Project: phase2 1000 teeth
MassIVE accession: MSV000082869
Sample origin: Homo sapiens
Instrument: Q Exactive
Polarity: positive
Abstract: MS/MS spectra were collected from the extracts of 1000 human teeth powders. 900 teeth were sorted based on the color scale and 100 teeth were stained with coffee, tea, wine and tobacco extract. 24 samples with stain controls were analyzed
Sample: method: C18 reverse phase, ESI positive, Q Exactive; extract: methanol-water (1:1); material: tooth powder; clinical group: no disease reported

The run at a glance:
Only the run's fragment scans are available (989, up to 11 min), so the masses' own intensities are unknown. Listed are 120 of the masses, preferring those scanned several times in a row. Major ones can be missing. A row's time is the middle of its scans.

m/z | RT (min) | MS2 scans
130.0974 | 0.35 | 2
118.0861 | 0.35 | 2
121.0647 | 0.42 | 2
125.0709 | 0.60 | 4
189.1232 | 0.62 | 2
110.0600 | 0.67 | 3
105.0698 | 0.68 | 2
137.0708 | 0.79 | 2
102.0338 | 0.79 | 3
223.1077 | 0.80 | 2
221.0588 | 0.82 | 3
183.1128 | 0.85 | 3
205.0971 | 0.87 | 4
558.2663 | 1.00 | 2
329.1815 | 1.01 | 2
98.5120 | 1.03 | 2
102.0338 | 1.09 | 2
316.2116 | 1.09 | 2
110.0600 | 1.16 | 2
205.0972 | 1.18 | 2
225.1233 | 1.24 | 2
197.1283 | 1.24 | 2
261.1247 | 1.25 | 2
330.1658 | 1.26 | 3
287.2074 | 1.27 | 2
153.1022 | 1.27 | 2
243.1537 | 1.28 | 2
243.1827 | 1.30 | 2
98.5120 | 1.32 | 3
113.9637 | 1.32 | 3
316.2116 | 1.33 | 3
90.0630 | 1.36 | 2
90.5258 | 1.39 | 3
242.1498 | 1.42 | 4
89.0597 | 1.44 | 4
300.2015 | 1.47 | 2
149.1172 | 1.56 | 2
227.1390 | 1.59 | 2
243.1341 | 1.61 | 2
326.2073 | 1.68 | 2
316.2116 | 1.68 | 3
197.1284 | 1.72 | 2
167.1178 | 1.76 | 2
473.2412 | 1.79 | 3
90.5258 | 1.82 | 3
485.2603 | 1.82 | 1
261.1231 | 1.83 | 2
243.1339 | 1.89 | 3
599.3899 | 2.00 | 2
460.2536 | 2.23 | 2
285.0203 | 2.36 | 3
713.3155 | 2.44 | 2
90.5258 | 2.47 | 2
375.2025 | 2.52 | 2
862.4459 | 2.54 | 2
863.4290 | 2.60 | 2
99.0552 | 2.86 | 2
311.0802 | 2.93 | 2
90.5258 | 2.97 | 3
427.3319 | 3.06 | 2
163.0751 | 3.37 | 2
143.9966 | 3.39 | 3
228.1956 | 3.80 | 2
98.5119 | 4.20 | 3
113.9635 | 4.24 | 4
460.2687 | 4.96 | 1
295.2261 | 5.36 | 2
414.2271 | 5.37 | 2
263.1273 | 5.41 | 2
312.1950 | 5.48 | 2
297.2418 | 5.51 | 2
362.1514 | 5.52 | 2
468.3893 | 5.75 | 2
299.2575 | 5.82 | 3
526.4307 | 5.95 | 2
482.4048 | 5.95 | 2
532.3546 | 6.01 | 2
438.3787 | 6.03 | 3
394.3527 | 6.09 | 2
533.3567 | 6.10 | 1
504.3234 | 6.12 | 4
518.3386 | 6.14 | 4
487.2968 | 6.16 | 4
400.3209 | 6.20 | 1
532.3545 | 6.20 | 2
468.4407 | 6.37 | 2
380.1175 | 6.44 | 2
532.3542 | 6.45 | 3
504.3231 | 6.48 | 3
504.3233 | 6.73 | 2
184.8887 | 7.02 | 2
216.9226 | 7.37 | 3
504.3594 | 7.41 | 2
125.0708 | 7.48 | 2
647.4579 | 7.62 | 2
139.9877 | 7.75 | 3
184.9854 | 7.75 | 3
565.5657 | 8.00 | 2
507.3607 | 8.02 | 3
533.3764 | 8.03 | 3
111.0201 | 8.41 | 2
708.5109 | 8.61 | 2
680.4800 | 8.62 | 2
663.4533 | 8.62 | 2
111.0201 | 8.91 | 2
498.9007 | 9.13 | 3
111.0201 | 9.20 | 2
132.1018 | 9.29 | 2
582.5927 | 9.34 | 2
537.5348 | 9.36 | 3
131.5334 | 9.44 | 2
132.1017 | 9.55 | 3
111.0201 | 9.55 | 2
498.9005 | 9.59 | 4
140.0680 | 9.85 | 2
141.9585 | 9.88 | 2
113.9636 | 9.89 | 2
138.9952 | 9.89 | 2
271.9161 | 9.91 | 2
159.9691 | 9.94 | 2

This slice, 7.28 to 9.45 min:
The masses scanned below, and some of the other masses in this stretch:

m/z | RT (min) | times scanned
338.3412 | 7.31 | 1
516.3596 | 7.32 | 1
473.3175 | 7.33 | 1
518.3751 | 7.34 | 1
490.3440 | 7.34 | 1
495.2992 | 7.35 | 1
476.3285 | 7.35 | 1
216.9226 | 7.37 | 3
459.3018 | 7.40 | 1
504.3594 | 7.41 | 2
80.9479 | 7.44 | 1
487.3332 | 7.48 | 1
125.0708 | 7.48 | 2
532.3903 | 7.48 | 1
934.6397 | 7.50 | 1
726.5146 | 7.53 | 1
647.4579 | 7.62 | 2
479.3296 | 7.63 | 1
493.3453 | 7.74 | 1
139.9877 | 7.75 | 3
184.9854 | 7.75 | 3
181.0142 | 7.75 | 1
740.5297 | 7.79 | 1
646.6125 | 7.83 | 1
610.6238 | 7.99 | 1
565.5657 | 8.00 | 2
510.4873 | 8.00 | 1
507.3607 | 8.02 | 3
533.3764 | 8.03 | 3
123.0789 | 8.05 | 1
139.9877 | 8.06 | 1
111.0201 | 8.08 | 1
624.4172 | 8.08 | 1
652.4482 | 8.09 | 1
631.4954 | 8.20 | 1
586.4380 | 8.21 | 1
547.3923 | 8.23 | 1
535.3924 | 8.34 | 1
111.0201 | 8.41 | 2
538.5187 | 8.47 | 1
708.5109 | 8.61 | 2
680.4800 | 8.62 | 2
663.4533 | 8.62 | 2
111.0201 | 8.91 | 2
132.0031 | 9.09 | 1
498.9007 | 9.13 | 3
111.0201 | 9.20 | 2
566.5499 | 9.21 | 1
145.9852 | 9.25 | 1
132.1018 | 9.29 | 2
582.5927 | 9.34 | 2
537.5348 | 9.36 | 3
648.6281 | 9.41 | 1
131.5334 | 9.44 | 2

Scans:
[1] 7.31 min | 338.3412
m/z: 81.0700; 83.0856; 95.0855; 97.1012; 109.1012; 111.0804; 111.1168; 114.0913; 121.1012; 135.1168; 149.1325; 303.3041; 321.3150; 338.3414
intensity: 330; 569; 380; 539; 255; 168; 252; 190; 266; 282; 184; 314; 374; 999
Ion C22H44NO+, likely [M+H]+ of C22H43NO; structure open. Confidence 0.98.
Peak assignments:
  81.0700: C6H9+
  83.0856: C6H11+
  95.0855: C7H11+
  97.1012: C7H13+
  109.1012: C8H13+
  111.0804: C7H11O+
  111.1168: C8H15+
  114.0913: C6H12NO+
  121.1012: C9H13+
  135.1168: C10H15+
  149.1325: C11H17+
  303.3041: C22H39+ (H2O + NH3 lost)
  321.3150: C22H41O+ (NH3 lost)
  338.3414: C22H44NO+ (precursor)

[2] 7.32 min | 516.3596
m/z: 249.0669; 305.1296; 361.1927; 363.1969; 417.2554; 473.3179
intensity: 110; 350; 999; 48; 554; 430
Candidate ion formulas, none certain: C31H51NO3P+ 0.51. If right, neutral C31H50NO3P, [M+H]+. Under C31H51NO3P+: fragment formulas: 473.3179 C29H46O3P+, 417.2554 C25H38O3P+, 361.1927 C21H30O3P+, 305.1296 C17H22O3P+, 249.0669 C13H14O3P+. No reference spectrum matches.

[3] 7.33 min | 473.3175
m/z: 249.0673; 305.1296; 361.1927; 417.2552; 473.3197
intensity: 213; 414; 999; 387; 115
Ion C29H46O3P+, likely [M+H]+ of C29H45O3P; structure open. Confidence 0.92.
Ranked candidates for C29H45O3P [M+H]+:
  0.25 CC(C)(C)c1ccc(OP(C)(=O)Oc2ccc(C(C)(C)C)cc2C(C)(C)C)c(C(C)(C)C)c1
  0.14 bis(2,4-ditert-butylphenyl) methyl phosphite, COP(Oc1ccc(C(C)(C)C)cc1C(C)(C)C)Oc1ccc(C(C)(C)C)cc1C(C)(C)C
  0.11 Cc1cc(C(C)(C)C)c(OP(O)Oc2ccc(C(C)(C)C)cc2C(C)(C)C)c(C(C)(C)C)c1
  0.50 not listed
Peak assignments:
  249.0673: C13H14O3P+
  305.1296: C17H22O3P+ (C12H24 lost)
  361.1927: C21H30O3P+ (C8H16 lost)
  417.2552: C25H38O3P+ (C4H8 lost)
  473.3197: C29H46O3P+ (precursor)

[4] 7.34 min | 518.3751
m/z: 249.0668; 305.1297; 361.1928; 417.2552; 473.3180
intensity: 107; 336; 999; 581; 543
Neutral losses: C2H7N to 473.3180. Candidate ion formulas, none certain: C31H53NO3P+ 0.23. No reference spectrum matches.

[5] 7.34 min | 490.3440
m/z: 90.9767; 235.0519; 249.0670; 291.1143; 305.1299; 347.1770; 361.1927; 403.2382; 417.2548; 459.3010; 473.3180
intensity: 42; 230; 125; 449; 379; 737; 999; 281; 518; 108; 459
Comes out with scan 3, and the two masses fit one molecule, C29H45O3P, as [M+H]+ there and [M+NH4]+ here. The ion is then C29H49NO3P+.
Ranked candidates for C29H45O3P [M+NH4]+:
  0.29 bis(2,4-ditert-butylphenyl) methyl phosphite, COP(Oc1ccc(C(C)(C)C)cc1C(C)(C)C)Oc1ccc(C(C)(C)C)cc1C(C)(C)C
  0.08 CC(C)(C)c1ccc(OP(C)(=O)Oc2ccc(C(C)(C)C)cc2C(C)(C)C)c(C(C)(C)C)c1
  0.63 not listed
Peak assignments:
  235.0519: C12H12O3P+
  249.0670: C13H14O3P+
  291.1143: C16H20O3P+ (C13H29N lost)
  305.1299: C17H22O3P+ (C12H27N lost)
  347.1770: C20H28O3P+ (C9H21N lost)
  361.1927: C21H30O3P+ (C8H19N lost)
  403.2382: C24H36O3P+ (C5H13N lost)
  417.2548: C25H38O3P+ (C4H11N lost)
  459.3010: C28H44O3P+ (CH5N lost)
  473.3180: C29H46O3P+ (NH3 lost)

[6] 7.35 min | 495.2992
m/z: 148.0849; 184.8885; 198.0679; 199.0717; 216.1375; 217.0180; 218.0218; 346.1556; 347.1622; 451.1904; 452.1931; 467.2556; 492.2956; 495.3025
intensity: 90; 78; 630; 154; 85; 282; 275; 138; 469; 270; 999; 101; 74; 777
Elutes with scan 3, and the two masses fit one molecule, C29H45O3P, as [M+H]+ there and [M+Na]+ here. That would make the ion C29H45NaO3P+.

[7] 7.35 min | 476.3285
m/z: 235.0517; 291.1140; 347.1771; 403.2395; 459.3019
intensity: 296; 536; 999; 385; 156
[M+NH4]+ of C28H43O3P; best candidate, uncertain: bis(2,4-ditert-butylphenyl) hydrogen phosphite, CC(C)(C)c1ccc(OP(O)Oc2ccc(C(C)(C)C)cc2C(C)(C)C)c(C(C)(C)C)c1. Confidence 0.57.
Ranked candidates for C28H43O3P [M+NH4]+:
  0.57 bis(2,4-ditert-butylphenyl) hydrogen phosphite, CC(C)(C)c1ccc(OP(O)Oc2ccc(C(C)(C)C)cc2C(C)(C)C)c(C(C)(C)C)c1
  0.43 not listed
Peak assignments:
  235.0517: C12H12O3P+
  291.1140: C16H20O3P+ (C12H27N lost)
  347.1771: C20H28O3P+ (C8H19N lost)
  403.2395: C24H36O3P+ (C4H11N lost)
  459.3019: C28H44O3P+ (NH3 lost)

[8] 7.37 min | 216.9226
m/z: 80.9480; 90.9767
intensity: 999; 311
Probably not a sample metabolite as such: salt cluster ion, C2H2O4ClNa4+. Confidence 0.97.

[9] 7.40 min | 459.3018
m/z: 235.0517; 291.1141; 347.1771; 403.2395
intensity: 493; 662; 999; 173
Elutes with scan 7, and the two masses fit one molecule, C28H43O3P, as [M+NH4]+ there and [M+H]+ here. That would make the ion C28H44O3P+.
Ranked candidates for C28H43O3P [M+H]+:
  0.49 bis(2,4-ditert-butylphenyl) hydrogen phosphite, CC(C)(C)c1ccc(OP(O)Oc2ccc(C(C)(C)C)cc2C(C)(C)C)c(C(C)(C)C)c1
  0.03 bis(3,5-ditert-butylphenyl) hydrogen phosphite, CC(C)(C)c1cc(OP(O)Oc2cc(C(C)(C)C)cc(C(C)(C)C)c2)cc(C(C)(C)C)c1
  0.03 bis(3,4-ditert-butylphenyl) hydrogen phosphite, CC(C)(C)c1ccc(OP(O)Oc2ccc(C(C)(C)C)c(C(C)(C)C)c2)cc1C(C)(C)C
  0.45 not listed
Peak assignments:
  235.0517: C12H12O3P+
  291.1141: C16H20O3P+ (C12H24 lost)
  347.1771: C20H28O3P+ (C8H16 lost)
  403.2395: C24H36O3P+ (C4H8 lost)

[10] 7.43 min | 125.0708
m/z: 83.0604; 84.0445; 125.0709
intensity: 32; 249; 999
Composition C6H9N2O+; not identified further. Confidence 1.00.
Peak assignments:
  83.0604: C4H7N2+ (C2H2O lost)
  84.0445: C4H6NO+ (C2H3N lost)
  125.0709: C6H9N2O+ (precursor)

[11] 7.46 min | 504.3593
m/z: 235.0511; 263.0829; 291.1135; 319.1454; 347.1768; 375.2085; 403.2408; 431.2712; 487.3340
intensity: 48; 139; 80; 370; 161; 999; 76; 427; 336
Ion formula probably C30H51NO3P+. This ion alone may not settle the call. Confidence 0.81.
Peak assignments:
  235.0511: C12H12O3P+
  263.0829: C14H16O3P+
  291.1135: C16H20O3P+
  319.1454: C18H24O3P+ (C12H27N lost)
  347.1768: C20H28O3P+ (C10H23N lost)
  375.2085: C22H32O3P+ (C8H19N lost)
  403.2408: C24H36O3P+ (C6H15N lost)
  431.2712: C26H40O3P+ (C4H11N lost)
  487.3340: C30H48O3P+ (NH3 lost)

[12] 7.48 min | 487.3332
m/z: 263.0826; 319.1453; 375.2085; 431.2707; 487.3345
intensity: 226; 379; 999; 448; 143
Ion C30H48O3P+, likely [M+H]+ of C30H47O3P; structure open. Confidence 0.98.
Ranked candidates for C30H47O3P [M+H]+:
  0.08 CCP(=O)(Oc1ccc(C(C)(C)C)cc1C(C)(C)C)Oc1ccc(C(C)(C)C)cc1C(C)(C)C (in silico)
  0.06 bis(2,4-ditert-butyl-6-methylphenyl) hydrogen phosphite, Cc1cc(C(C)(C)C)cc(C(C)(C)C)c1OP(O)Oc1c(C)cc(C(C)(C)C)cc1C(C)(C)C
  0.04 bis(2,4-ditert-butylphenyl) ethyl phosphite, CCOP(Oc1ccc(C(C)(C)C)cc1C(C)(C)C)Oc1ccc(C(C)(C)C)cc1C(C)(C)C
  0.04 bis(2,6-ditert-butyl-4-methylphenyl) hydrogen phosphite, Cc1cc(C(C)(C)C)c(OP(O)Oc2c(C(C)(C)C)cc(C)cc2C(C)(C)C)c(C(C)(C)C)c1
  0.78 not listed
Peak assignments:
  263.0826: C14H16O3P+
  319.1453: C18H24O3P+ (C12H24 lost)
  375.2085: C22H32O3P+ (C8H16 lost)
  431.2707: C26H40O3P+ (C4H8 lost)
  487.3345: C30H48O3P+ (precursor)

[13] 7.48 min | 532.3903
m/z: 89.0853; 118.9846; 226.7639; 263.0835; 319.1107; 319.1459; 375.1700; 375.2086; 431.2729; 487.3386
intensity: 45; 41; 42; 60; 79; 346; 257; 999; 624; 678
Composition C32H55NO3P+; not identified further. Confidence 0.98. Likely class: Benzene and substituted derivatives.
Peak assignments:
  263.0835: C14H16O3P+
  319.1459: C18H24O3P+
  375.2086: C22H32O3P+ (C10H23N lost)
  431.2729: C26H40O3P+ (C6H15N lost)

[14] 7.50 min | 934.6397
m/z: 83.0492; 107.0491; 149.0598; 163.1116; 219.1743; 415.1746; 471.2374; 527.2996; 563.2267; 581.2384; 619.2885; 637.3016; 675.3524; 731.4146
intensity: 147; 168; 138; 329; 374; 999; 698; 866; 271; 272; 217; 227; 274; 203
[M+NH4]+ of C56H84O10, probably CC(C)(C)c1cc(CCC(=O)OCC(CO)(COC(=O)CCc2cc(C(C)(C)C)c(O)c(C(C)(C)C)c2)COC(=O)CCc2cc(C(C)(C)C)c(O)c(C(C)(C)C)c2)cc(C(C)(C)C)c1O. Confidence 0.75.
Ranked candidates for C56H84O10 [M+NH4]+:
  0.75 CC(C)(C)c1cc(CCC(=O)OCC(CO)(COC(=O)CCc2cc(C(C)(C)C)c(O)c(C(C)(C)C)c2)COC(=O)CCc2cc(C(C)(C)C)c(O)c(C(C)(C)C)c2)cc(C(C)(C)C)c1O
  0.25 not listed
Peak assignments:
  83.0492: C5H7O+
  107.0491: C7H7O+ hydroxybenzyl
  149.0598: C9H9O2+
  163.1116: C11H15O+
  219.1743: C15H23O+ (*Cc1cc(C(C)(C)C)c(O)c(C(C)(C)C)c1)
  415.1746: C23H27O7+
  471.2374: C27H35O7+
  527.2996: C31H43O7+
  581.2384: C32H37O10+
  637.3016: C36H45O10+

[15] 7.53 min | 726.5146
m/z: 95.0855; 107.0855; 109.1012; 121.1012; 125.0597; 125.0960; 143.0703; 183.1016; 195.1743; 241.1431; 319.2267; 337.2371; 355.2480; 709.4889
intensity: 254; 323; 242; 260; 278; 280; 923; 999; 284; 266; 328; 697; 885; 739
Composition C40H72NO10+; not identified further. Confidence 0.98.
Peak assignments:
  95.0855: C7H11+
  107.0855: C8H11+
  109.1012: C8H13+
  121.1012: C9H13+
  125.0597: C7H9O2+
  125.0960: C8H13O+
  143.0703: C7H11O3+
  183.1016: C10H15O3+
  195.1743: C13H23O+
  241.1431: C13H21O4+
  319.2267: C20H31O3+
  337.2371: C20H33O4+
  355.2480: C20H35O5+
  709.4889: C40H69O10+ (NH3 lost)

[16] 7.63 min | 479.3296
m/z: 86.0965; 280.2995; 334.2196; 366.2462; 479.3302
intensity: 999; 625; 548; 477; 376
Candidate ion formulas, none certain: C27H47N2O3S+ 0.83. If right, neutral C27H46N2O3S, [M+H]+. Under C27H47N2O3S+: peaks explained: 366.2462 C21H36NO2S+, 334.2196 C20H32NOS+, 280.2995 C19H38N+, 86.0965 C5H12N+. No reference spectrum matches.

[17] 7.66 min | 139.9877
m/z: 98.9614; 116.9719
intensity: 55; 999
Likely inorganic or metal-containing ion. This scan alone may not settle the call. Confidence 0.78.

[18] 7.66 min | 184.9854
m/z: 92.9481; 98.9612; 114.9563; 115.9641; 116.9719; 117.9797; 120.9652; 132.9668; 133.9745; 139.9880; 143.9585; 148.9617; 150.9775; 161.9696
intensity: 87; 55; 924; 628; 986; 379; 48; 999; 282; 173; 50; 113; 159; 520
Likely inorganic or metal-containing ion. Confidence 0.80.

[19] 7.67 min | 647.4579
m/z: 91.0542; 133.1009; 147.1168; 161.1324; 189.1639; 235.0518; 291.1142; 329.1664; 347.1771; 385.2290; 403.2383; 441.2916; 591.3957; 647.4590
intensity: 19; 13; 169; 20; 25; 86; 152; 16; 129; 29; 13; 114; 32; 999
[M+H]+ of C42H63O3P; best candidate, uncertain: Irgafos 168, CC(C)(C)c1ccc(OP(Oc2ccc(C(C)(C)C)cc2C(C)(C)C)Oc2ccc(C(C)(C)C)cc2C(C)(C)C)c(C(C)(C)C)c1. Confidence 0.62. Likely class: Benzene and substituted derivatives.
Ranked candidates for C42H63O3P [M+H]+:
  0.62 Irgafos 168, CC(C)(C)c1ccc(OP(Oc2ccc(C(C)(C)C)cc2C(C)(C)C)Oc2ccc(C(C)(C)C)cc2C(C)(C)C)c(C(C)(C)C)c1
  0.04 tris(3,5-ditert-butylphenyl) phosphite, CC(C)(C)c1cc(OP(Oc2cc(C(C)(C)C)cc(C(C)(C)C)c2)Oc2cc(C(C)(C)C)cc(C(C)(C)C)c2)cc(C(C)(C)C)c1
  0.34 not listed
Peak assignments:
  91.0542: C7H7+
  133.1009: C10H13+
  147.1168: C11H15+
  161.1324: C12H17+
  189.1639: C14H21+
  235.0518: C12H12O3P+
  291.1142: C16H20O3P+
  347.1771: C20H28O3P+
  403.2383: C24H36O3P+
  591.3957: C38H56O3P+ (C4H8 lost)
  647.4590: C42H64O3P+ (precursor)

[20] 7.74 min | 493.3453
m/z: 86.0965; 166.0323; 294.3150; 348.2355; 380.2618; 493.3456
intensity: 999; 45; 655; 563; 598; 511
Candidate ion formulas, none certain: C28H49N2O3S+ 0.51. If right, neutral C28H48N2O3S, [M+H]+. Under C28H49N2O3S+: peaks explained: 380.2618 C22H38NO2S+, 348.2355 C21H34NOS+, 294.3150 C20H40N+, 166.0323 C8H8NOS+, 86.0965 C5H12N+. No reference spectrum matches.

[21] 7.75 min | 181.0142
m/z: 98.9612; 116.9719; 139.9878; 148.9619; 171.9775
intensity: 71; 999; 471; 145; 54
Likely inorganic or metal-containing ion. Confidence 0.80.

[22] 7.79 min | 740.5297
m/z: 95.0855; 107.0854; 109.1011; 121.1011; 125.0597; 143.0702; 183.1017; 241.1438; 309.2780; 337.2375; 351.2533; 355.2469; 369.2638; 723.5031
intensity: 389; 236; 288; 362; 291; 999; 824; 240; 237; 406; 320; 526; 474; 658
Ion C41H74NO10+, likely [M+NH4]+ of C41H70O10; structure open. Confidence 0.99.
Peak assignments:
  95.0855: C7H11+
  107.0854: C8H11+
  109.1011: C8H13+
  121.1011: C9H13+
  125.0597: C7H9O2+
  143.0702: C7H11O3+
  183.1017: C10H15O3+
  241.1438: C13H21O4+
  309.2780: C20H37O2+
  337.2375: C20H33O4+
  351.2533: C21H35O4+
  355.2469: C20H35O5+
  369.2638: C21H37O5+
  723.5031: C41H71O10+ (NH3 lost)

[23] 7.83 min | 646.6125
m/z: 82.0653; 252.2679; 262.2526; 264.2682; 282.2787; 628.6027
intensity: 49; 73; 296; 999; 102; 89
ceramide; Cer 18:1;O2/24:2; C42H79NO3; [M+H]+.
Peak assignments:
  82.0653: C5H8N+
  252.2679: C17H34N+
  262.2526: C18H32N+
  264.2682: C18H34N+
  282.2787: C18H36NO+
  628.6027: C42H78NO2+ (H2O lost)

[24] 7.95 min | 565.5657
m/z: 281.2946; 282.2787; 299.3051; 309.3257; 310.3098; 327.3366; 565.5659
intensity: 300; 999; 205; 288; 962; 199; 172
Composition C36H73N2O2+; not identified further. Confidence 1.00.
Peak assignments:
  281.2946: C18H37N2+
  282.2787: C18H36NO+
  299.3051: C18H39N2O+
  309.3257: C20H41N2+
  310.3098: C20H40NO+
  327.3366: C20H43N2O+
  565.5659: C36H73N2O2+ (precursor)

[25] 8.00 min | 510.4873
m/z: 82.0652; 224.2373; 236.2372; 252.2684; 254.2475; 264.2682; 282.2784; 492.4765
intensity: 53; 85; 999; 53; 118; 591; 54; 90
Fragments are those of a ceramide. Mass fits Cer 32:1;O2, C32H63NO3, as [M+H]+.
Peak assignments:
  82.0652: C5H8N+
  224.2373: C15H30N+
  236.2372: C16H30N+
  252.2684: C17H34N+
  254.2475: C16H32NO+
  264.2682: C18H34N+
  282.2784: C18H36NO+
  492.4765: C32H62NO2+ (H2O lost)

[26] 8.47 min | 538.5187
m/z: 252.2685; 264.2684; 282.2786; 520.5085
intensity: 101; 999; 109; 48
Cer 18:1;O2/16:0, C34H67NO3, [M+H]+; ceramide by its class-specific fragments. Double-bond positions are not determined.
Peak assignments:
  252.2685: C17H34N+
  264.2684: C18H34N+
  282.2786: C18H36NO+
  520.5085: C34H66NO2+ (H2O lost)

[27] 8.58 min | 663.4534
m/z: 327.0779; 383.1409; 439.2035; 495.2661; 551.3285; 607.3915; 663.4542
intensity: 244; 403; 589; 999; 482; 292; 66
C42H63O4P, seen as [M+H]+. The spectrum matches Tris(2,4-di-tert-butylphenyl)phosphate, c1cc(C(C)(C)C)cc(C(C)(C)C)c1OP(=O)(Oc1ccc(C(C)(C)C)cc1C(C)(C)C)Oc1ccc(C(C)(C)C)cc1C(C)(C)C (MSI level 2).
Peak assignments:
  383.1409: C22H24O4P+
  439.2035: C26H32O4P+
  495.2661: C30H40O4P+ (C12H24 lost)
  551.3285: C34H48O4P+ (C8H16 lost)
  607.3915: C38H56O4P+ (C4H8 lost)
  663.4542: C42H64O4P+ (precursor)

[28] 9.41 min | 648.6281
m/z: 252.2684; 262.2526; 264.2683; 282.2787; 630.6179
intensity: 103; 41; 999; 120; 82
The fragments point to ceramide: Cer 18:1;O2/24:1, C42H81NO3, [M+H]+.
Peak assignments:
  252.2684: C17H34N+
  262.2526: C18H32N+
  264.2683: C18H34N+
  282.2787: C18H36NO+
  630.6179: C42H80NO2+ (H2O lost)

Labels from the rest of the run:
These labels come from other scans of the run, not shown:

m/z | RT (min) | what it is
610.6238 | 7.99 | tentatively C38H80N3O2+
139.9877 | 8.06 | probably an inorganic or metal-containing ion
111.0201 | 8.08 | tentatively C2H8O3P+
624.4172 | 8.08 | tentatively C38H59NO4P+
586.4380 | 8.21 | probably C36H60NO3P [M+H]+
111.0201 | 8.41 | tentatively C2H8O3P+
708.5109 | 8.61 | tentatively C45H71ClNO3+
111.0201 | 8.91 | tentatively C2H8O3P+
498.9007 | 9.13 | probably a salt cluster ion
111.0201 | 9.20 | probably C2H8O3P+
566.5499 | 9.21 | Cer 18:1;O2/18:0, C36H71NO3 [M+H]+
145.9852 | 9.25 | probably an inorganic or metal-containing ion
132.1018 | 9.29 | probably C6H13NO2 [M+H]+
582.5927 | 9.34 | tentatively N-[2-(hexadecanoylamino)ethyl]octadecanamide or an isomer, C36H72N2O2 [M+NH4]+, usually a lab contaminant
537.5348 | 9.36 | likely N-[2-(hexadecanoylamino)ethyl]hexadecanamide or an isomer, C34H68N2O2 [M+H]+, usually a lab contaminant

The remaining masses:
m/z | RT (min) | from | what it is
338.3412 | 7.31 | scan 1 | probably C22H43NO [M+H]+
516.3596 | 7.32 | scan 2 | no label
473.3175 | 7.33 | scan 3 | probably C29H45O3P [M+H]+
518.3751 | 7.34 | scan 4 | no label
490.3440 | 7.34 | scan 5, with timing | probably [M+NH4]+ of the molecule that gives 473.3175 (C29H45O3P)
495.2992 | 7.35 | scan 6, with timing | probably [M+Na]+ of the molecule that gives 473.3175 (C29H45O3P)
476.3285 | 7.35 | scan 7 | tentatively bis(2,4-ditert-butylphenyl) hydrogen phosphite, C28H43O3P [M+NH4]+, usually a lab contaminant
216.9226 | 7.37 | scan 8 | probably a salt cluster ion
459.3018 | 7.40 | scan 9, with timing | probably [M+H]+ of the molecule that gives 476.3285 (C28H43O3P), usually a lab contaminant
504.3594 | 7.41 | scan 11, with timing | probably [M+NH4]+ of the molecule that gives 487.3332 (C30H47O3P)
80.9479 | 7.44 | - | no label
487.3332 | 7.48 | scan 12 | probably C30H47O3P [M+H]+
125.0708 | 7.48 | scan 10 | C6H9N2O+
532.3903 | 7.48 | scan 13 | C32H55NO3P+
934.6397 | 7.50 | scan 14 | likely CC(C)(C)c1cc(CCC(=O)OCC(CO)(COC(=O)CCc2cc(C(C)(C)C)c(O)c(C(C)(C)C)c2)COC(=O)CCc2cc(C(C)(C)C)c(O)c(C(C)(C)C)c2)cc(C(C)(C)C)c1O, C56H84O10 [M+NH4]+, usually a lab contaminant
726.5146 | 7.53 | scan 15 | C40H72NO10+
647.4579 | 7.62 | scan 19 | tentatively Irgafos 168, C42H63O3P [M+H]+, usually a lab contaminant
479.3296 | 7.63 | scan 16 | no label
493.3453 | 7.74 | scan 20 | no label
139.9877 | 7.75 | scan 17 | probably an inorganic or metal-containing ion
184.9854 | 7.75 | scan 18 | probably an inorganic or metal-containing ion
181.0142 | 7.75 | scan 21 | probably an inorganic or metal-containing ion
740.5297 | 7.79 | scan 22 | probably C41H70O10 [M+NH4]+
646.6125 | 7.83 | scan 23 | Cer 18:1;O2/24:2, C42H79NO3 [M+H]+
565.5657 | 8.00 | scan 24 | C36H73N2O2+
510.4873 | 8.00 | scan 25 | Cer 32:1;O2, C32H63NO3 [M+H]+
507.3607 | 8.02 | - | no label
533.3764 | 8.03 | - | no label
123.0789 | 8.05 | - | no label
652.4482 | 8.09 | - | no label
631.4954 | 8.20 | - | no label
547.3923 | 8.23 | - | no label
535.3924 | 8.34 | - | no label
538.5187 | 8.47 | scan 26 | Cer 18:1;O2/16:0, C34H67NO3 [M+H]+
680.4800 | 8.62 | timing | probably [M+NH4]+ of the molecule that gives 663.4533 (putatively Tris(2,4-di-tert-butylphenyl)phosphate), usually a lab contaminant
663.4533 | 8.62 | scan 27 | putatively Tris(2,4-di-tert-butylphenyl)phosphate, C42H63O4P [M+H]+, usually a lab contaminant
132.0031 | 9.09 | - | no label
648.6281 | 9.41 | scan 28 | Cer 18:1;O2/24:1, C42H81NO3 [M+H]+
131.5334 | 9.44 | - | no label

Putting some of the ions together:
- At 7.33 min, 3 masses probably come from one molecule, C29H45O3P: 473.3175 [M+H]+, 495.2992 [M+Na]+ and 490.3440 [M+NH4]+.
- At 7.35 min, 2 masses probably come from one molecule, tentatively bis(2,4-ditert-butylphenyl) hydrogen phosphite (C28H43O3P), usually a lab contaminant: 476.3285 [M+NH4]+ and 459.3018 [M+H]+.
- At 7.48 min, 2 masses probably come from one molecule, C30H47O3P: 487.3332 [M+H]+ and 504.3594 [M+NH4]+.
- At 8.62 min, 2 masses probably come from one molecule, putatively Tris(2,4-di-tert-butylphenyl)phosphate (C42H63O4P), usually a lab contaminant: 663.4533 [M+H]+ and 680.4800 [M+NH4]+.